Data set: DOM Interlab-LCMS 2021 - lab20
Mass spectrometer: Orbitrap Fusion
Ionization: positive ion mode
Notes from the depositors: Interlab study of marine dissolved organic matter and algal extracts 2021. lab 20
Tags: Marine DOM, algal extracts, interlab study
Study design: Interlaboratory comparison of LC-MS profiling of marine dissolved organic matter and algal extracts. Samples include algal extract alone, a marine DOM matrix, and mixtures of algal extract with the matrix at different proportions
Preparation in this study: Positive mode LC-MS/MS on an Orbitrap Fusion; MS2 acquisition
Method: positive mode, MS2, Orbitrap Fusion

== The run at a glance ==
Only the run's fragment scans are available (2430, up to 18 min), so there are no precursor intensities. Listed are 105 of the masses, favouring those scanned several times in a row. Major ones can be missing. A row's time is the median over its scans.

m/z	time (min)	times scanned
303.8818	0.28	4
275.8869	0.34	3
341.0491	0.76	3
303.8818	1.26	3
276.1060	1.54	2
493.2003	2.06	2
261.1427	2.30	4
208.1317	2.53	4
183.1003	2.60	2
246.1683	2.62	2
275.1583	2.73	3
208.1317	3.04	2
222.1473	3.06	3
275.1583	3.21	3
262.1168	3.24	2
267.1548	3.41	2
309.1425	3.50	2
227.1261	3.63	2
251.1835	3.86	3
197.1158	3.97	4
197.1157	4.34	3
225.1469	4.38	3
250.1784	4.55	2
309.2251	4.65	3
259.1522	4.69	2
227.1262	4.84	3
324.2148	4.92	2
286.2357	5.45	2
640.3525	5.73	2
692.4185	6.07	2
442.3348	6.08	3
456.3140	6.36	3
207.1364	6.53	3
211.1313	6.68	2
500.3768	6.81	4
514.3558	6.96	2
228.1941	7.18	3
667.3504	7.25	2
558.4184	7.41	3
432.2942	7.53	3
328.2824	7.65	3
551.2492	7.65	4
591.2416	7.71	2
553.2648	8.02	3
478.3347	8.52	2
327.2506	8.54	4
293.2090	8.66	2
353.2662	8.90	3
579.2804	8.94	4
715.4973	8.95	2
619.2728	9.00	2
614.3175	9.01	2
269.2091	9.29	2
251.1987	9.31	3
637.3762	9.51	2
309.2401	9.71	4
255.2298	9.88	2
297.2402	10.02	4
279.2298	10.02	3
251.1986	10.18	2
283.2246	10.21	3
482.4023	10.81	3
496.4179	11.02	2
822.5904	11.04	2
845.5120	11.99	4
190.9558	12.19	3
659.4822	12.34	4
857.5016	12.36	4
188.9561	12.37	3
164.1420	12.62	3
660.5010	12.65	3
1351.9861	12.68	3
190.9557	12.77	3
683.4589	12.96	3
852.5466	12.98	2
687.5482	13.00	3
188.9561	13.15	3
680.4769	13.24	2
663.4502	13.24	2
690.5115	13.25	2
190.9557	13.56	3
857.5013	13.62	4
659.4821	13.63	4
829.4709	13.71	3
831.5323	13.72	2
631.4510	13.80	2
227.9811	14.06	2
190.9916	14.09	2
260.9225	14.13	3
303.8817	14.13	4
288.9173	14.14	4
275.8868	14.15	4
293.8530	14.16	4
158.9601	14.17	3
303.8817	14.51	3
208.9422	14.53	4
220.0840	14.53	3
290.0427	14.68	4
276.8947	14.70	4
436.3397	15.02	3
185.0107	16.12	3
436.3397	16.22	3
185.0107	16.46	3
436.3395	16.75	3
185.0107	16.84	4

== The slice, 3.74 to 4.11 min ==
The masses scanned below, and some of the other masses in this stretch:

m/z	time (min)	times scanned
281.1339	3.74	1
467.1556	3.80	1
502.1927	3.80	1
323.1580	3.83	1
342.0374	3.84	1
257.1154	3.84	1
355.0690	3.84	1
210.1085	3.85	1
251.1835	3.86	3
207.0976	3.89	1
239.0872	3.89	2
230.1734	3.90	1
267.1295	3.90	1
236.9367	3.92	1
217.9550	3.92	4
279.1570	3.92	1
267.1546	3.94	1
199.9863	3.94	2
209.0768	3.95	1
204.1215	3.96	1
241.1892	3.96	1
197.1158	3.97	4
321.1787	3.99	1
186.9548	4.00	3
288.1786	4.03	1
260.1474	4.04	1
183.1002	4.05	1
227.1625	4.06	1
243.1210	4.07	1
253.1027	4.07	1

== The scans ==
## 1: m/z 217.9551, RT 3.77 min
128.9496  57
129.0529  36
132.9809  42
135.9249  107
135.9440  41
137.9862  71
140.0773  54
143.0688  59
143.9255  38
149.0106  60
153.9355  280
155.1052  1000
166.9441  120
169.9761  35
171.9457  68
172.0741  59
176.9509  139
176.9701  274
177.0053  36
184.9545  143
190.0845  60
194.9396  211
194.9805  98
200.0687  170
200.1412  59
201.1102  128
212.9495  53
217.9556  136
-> Likely inorganic or metal-containing ion. This scan alone may not settle the call.

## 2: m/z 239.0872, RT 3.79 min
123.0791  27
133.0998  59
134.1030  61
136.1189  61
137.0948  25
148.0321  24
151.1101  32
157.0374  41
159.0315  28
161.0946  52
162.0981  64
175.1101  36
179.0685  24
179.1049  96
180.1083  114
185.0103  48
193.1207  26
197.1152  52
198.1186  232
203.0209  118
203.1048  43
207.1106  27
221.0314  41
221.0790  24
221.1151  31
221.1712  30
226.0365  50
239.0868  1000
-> Tentative composition C10H16NaO5+. This spectrum alone may not be enough to confirm it.

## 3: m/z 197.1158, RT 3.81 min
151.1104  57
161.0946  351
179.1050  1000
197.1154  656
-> Ion formula C11H17O3+; adduct and structure open.
Peaks: 151.1104 C10H15O+; 161.0946 C11H13O+; 179.1050 C11H15O2+; 197.1154 precursor

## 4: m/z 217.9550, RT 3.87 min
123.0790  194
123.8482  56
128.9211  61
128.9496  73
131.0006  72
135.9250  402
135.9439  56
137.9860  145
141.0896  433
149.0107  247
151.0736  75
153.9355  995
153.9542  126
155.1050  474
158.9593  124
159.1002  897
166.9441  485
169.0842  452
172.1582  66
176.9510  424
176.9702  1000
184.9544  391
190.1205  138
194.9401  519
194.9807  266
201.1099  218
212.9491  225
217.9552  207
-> Likely inorganic or metal-containing ion.

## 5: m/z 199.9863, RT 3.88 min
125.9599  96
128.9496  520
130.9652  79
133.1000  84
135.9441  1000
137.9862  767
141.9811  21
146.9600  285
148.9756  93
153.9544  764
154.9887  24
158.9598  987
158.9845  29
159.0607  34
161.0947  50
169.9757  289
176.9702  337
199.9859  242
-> Likely inorganic or metal-containing ion.

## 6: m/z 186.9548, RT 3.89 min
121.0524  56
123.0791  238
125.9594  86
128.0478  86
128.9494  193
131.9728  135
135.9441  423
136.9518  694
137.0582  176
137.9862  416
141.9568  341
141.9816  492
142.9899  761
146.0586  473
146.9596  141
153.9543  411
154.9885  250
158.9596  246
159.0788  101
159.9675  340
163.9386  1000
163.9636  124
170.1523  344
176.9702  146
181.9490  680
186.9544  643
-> Likely inorganic or metal-containing ion.

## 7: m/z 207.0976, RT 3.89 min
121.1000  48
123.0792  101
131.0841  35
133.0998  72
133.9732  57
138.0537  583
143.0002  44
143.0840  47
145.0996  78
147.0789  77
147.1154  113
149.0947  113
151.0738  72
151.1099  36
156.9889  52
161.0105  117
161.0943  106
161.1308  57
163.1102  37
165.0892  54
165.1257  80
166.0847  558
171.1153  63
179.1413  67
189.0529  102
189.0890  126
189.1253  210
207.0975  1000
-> Ion formula C10H16NaO3+; adduct and structure open. Another ion of the same compound would help confirm this.

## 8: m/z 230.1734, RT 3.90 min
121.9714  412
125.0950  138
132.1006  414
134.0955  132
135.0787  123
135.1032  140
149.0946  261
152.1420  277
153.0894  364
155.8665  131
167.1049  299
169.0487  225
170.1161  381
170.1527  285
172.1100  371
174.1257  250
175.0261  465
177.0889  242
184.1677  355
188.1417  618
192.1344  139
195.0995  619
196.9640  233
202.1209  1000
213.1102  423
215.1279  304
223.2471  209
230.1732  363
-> Tentative composition C12H24NO3+.

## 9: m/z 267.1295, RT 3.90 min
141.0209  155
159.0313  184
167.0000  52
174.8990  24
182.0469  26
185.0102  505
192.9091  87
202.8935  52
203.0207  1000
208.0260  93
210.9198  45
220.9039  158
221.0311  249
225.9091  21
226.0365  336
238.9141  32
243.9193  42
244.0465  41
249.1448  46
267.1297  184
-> Tentative composition C11H20N2NaO4+. This spectrum alone may not be enough to confirm it. Some main peaks are unassigned, so the spectrum may be mixed.

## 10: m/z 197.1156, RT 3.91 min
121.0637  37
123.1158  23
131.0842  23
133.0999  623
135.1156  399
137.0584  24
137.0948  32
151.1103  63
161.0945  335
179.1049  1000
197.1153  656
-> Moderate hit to Loliolide, CC1(C)CC(O)CC2(C)OC(=O)C=C12; C11H16O3 as [M+H]+. The formula is firmer than the structure.
Peaks: 121.0637 C8H9O+; 123.1158 C9H15+; 131.0842 C10H11+; 133.0999 C10H13+; 135.1156 C10H15+; 137.0584 C8H9O2+; 137.0948 C9H13O+; 151.1103 C10H15O+; 161.0945 C11H13O+; 179.1049 C11H15O2+; 197.1153 precursor

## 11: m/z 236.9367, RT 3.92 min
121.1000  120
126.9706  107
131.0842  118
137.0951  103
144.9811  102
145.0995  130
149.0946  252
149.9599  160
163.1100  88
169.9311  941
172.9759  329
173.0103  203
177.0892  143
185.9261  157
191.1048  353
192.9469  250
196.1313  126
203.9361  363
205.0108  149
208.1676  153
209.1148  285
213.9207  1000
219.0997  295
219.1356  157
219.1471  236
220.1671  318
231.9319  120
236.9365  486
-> Likely inorganic or metal-containing ion.

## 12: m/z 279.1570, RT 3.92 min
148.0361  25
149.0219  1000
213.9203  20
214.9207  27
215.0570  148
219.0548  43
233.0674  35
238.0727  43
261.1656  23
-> C16H23O4+; most likely C16H22O4 as [M+H]+. No structure assigned.
Peaks: 149.0219 C8H5O3+
Possible structures for C16H22O4 [M+H]+ (probability): Dibutyl phthalate, CCCCOC(=O)c1ccccc1C(=O)OCCCC 0.17; Diisobutyl phthalate, CC(C)COC(=O)c1ccccc1C(=O)OCC(C)C 0.06; Octyl hydrogen phthalate, CCCCCCCCOC(=O)c1ccccc1C(=O)O 0.04; something else 0.73

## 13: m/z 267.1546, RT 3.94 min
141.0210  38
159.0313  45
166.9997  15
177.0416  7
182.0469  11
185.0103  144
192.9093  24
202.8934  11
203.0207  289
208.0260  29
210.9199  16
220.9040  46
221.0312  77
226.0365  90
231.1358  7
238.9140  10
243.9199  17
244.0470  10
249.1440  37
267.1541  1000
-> Tentative composition C13H24NaO4+. This spectrum alone may not be enough to confirm it.

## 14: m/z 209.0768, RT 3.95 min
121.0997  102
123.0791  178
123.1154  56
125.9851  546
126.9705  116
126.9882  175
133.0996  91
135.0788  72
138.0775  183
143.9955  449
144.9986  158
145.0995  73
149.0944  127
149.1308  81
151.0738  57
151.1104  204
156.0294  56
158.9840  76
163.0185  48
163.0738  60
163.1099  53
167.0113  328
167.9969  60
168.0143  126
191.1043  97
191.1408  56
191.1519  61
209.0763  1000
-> Ion formula C9H14NaO4+; adduct and structure open. Another ion of the same compound would help confirm this.

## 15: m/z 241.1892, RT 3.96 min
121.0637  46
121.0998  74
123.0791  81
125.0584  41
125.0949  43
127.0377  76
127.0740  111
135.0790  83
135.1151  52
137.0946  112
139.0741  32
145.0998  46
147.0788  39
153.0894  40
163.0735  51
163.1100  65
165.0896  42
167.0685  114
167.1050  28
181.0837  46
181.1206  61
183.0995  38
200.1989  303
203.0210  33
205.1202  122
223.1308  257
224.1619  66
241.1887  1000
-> Tentative composition C13H25N2O2+. Another ion of the same compound would help confirm this.

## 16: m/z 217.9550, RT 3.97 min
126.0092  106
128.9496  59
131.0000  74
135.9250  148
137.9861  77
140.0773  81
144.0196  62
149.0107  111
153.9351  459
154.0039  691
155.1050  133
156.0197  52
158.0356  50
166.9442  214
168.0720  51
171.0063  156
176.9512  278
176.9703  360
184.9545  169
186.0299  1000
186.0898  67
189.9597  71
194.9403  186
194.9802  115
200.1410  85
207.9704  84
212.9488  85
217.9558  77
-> Likely inorganic or metal-containing ion. This scan alone may not settle the call.

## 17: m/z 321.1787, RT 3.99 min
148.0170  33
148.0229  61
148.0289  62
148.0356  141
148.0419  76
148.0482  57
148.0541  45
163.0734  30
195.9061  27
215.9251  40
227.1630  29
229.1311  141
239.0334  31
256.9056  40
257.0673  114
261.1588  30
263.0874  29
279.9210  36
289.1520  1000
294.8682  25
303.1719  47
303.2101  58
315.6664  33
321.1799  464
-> Tentative composition C17H25N2O4+.
Peaks: 229.1311 C14H17N2O+; 289.1520 C16H21N2O3+; 321.1799 precursor

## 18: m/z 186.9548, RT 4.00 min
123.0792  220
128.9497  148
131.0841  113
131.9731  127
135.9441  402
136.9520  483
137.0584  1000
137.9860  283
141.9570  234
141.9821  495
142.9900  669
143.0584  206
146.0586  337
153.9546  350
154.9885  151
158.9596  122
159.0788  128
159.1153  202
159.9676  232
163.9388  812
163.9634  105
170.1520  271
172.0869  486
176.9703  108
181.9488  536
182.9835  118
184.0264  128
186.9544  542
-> Likely inorganic or metal-containing ion.

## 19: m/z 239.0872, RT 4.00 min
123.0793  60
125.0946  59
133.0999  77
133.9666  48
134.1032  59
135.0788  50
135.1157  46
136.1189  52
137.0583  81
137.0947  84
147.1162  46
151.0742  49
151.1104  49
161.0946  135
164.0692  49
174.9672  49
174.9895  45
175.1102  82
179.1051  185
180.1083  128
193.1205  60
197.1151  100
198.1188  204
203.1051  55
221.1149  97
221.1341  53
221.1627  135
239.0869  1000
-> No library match. No formula scored well. Fragments with one fitting formula: 137.0947 C9H13O+, 125.0946 C8H13O+, 123.0793 C8H11O+.

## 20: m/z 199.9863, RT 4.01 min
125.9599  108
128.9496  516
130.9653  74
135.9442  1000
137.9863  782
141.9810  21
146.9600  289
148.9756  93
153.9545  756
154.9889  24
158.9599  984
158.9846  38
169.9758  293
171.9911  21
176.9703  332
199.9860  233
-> Likely inorganic or metal-containing ion.

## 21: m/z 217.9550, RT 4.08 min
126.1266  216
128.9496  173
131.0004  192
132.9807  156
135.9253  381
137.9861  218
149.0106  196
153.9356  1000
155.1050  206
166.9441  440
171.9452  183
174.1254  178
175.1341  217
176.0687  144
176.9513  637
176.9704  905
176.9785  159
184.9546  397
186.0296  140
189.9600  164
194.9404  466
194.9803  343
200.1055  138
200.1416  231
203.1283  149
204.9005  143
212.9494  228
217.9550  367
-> Likely inorganic or metal-containing ion.

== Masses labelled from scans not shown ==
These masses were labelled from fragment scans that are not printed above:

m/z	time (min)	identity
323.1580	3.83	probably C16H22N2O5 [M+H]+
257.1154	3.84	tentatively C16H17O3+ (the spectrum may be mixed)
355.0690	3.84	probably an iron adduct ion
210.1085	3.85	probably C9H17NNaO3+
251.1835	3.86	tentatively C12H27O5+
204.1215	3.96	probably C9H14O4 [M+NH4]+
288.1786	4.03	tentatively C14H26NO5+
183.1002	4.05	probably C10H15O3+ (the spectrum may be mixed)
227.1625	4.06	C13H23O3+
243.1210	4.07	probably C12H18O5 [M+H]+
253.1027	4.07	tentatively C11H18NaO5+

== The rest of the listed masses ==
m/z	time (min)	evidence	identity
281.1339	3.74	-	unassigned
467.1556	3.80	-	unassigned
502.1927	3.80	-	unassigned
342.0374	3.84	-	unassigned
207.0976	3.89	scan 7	probably C10H16NaO3+
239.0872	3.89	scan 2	tentatively C10H16NaO5+
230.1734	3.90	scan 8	tentatively C12H24NO3+
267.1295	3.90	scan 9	tentatively C11H20N2NaO4+ (the spectrum may be mixed)
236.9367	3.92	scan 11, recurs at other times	probably an inorganic or metal-containing ion (perhaps background, or a peak's tail)
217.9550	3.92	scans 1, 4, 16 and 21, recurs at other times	probably an inorganic or metal-containing ion (perhaps background, or a peak's tail)
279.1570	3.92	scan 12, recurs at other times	probably C16H22O4 [M+H]+ (perhaps background, or a peak's tail)
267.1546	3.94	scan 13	tentatively C13H24NaO4+
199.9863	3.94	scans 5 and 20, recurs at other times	probably an inorganic or metal-containing ion (perhaps background, or a peak's tail)
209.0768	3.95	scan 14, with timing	probably [M+Na]+ of the molecule that gives 204.1215 (C9H14O4)
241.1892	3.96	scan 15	tentatively C13H25N2O2+
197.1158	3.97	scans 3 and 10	tentatively Loliolide or an isomer, C11H16O3 [M+H]+
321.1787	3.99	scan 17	tentatively C17H25N2O4+
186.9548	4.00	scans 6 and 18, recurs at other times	probably an inorganic or metal-containing ion (perhaps background, or a peak's tail)
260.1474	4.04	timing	probably [M+NH4]+ of the molecule that gives 243.1210 (C12H18O5)

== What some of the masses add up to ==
- At 3.96 min, 2 masses probably come from one molecule, C9H14O4: 204.1215 [M+NH4]+ and 209.0768 [M+Na]+.
- At 4.07 min, 2 masses probably come from one molecule, C12H18O5: 243.1210 [M+H]+ and 260.1474 [M+NH4]+.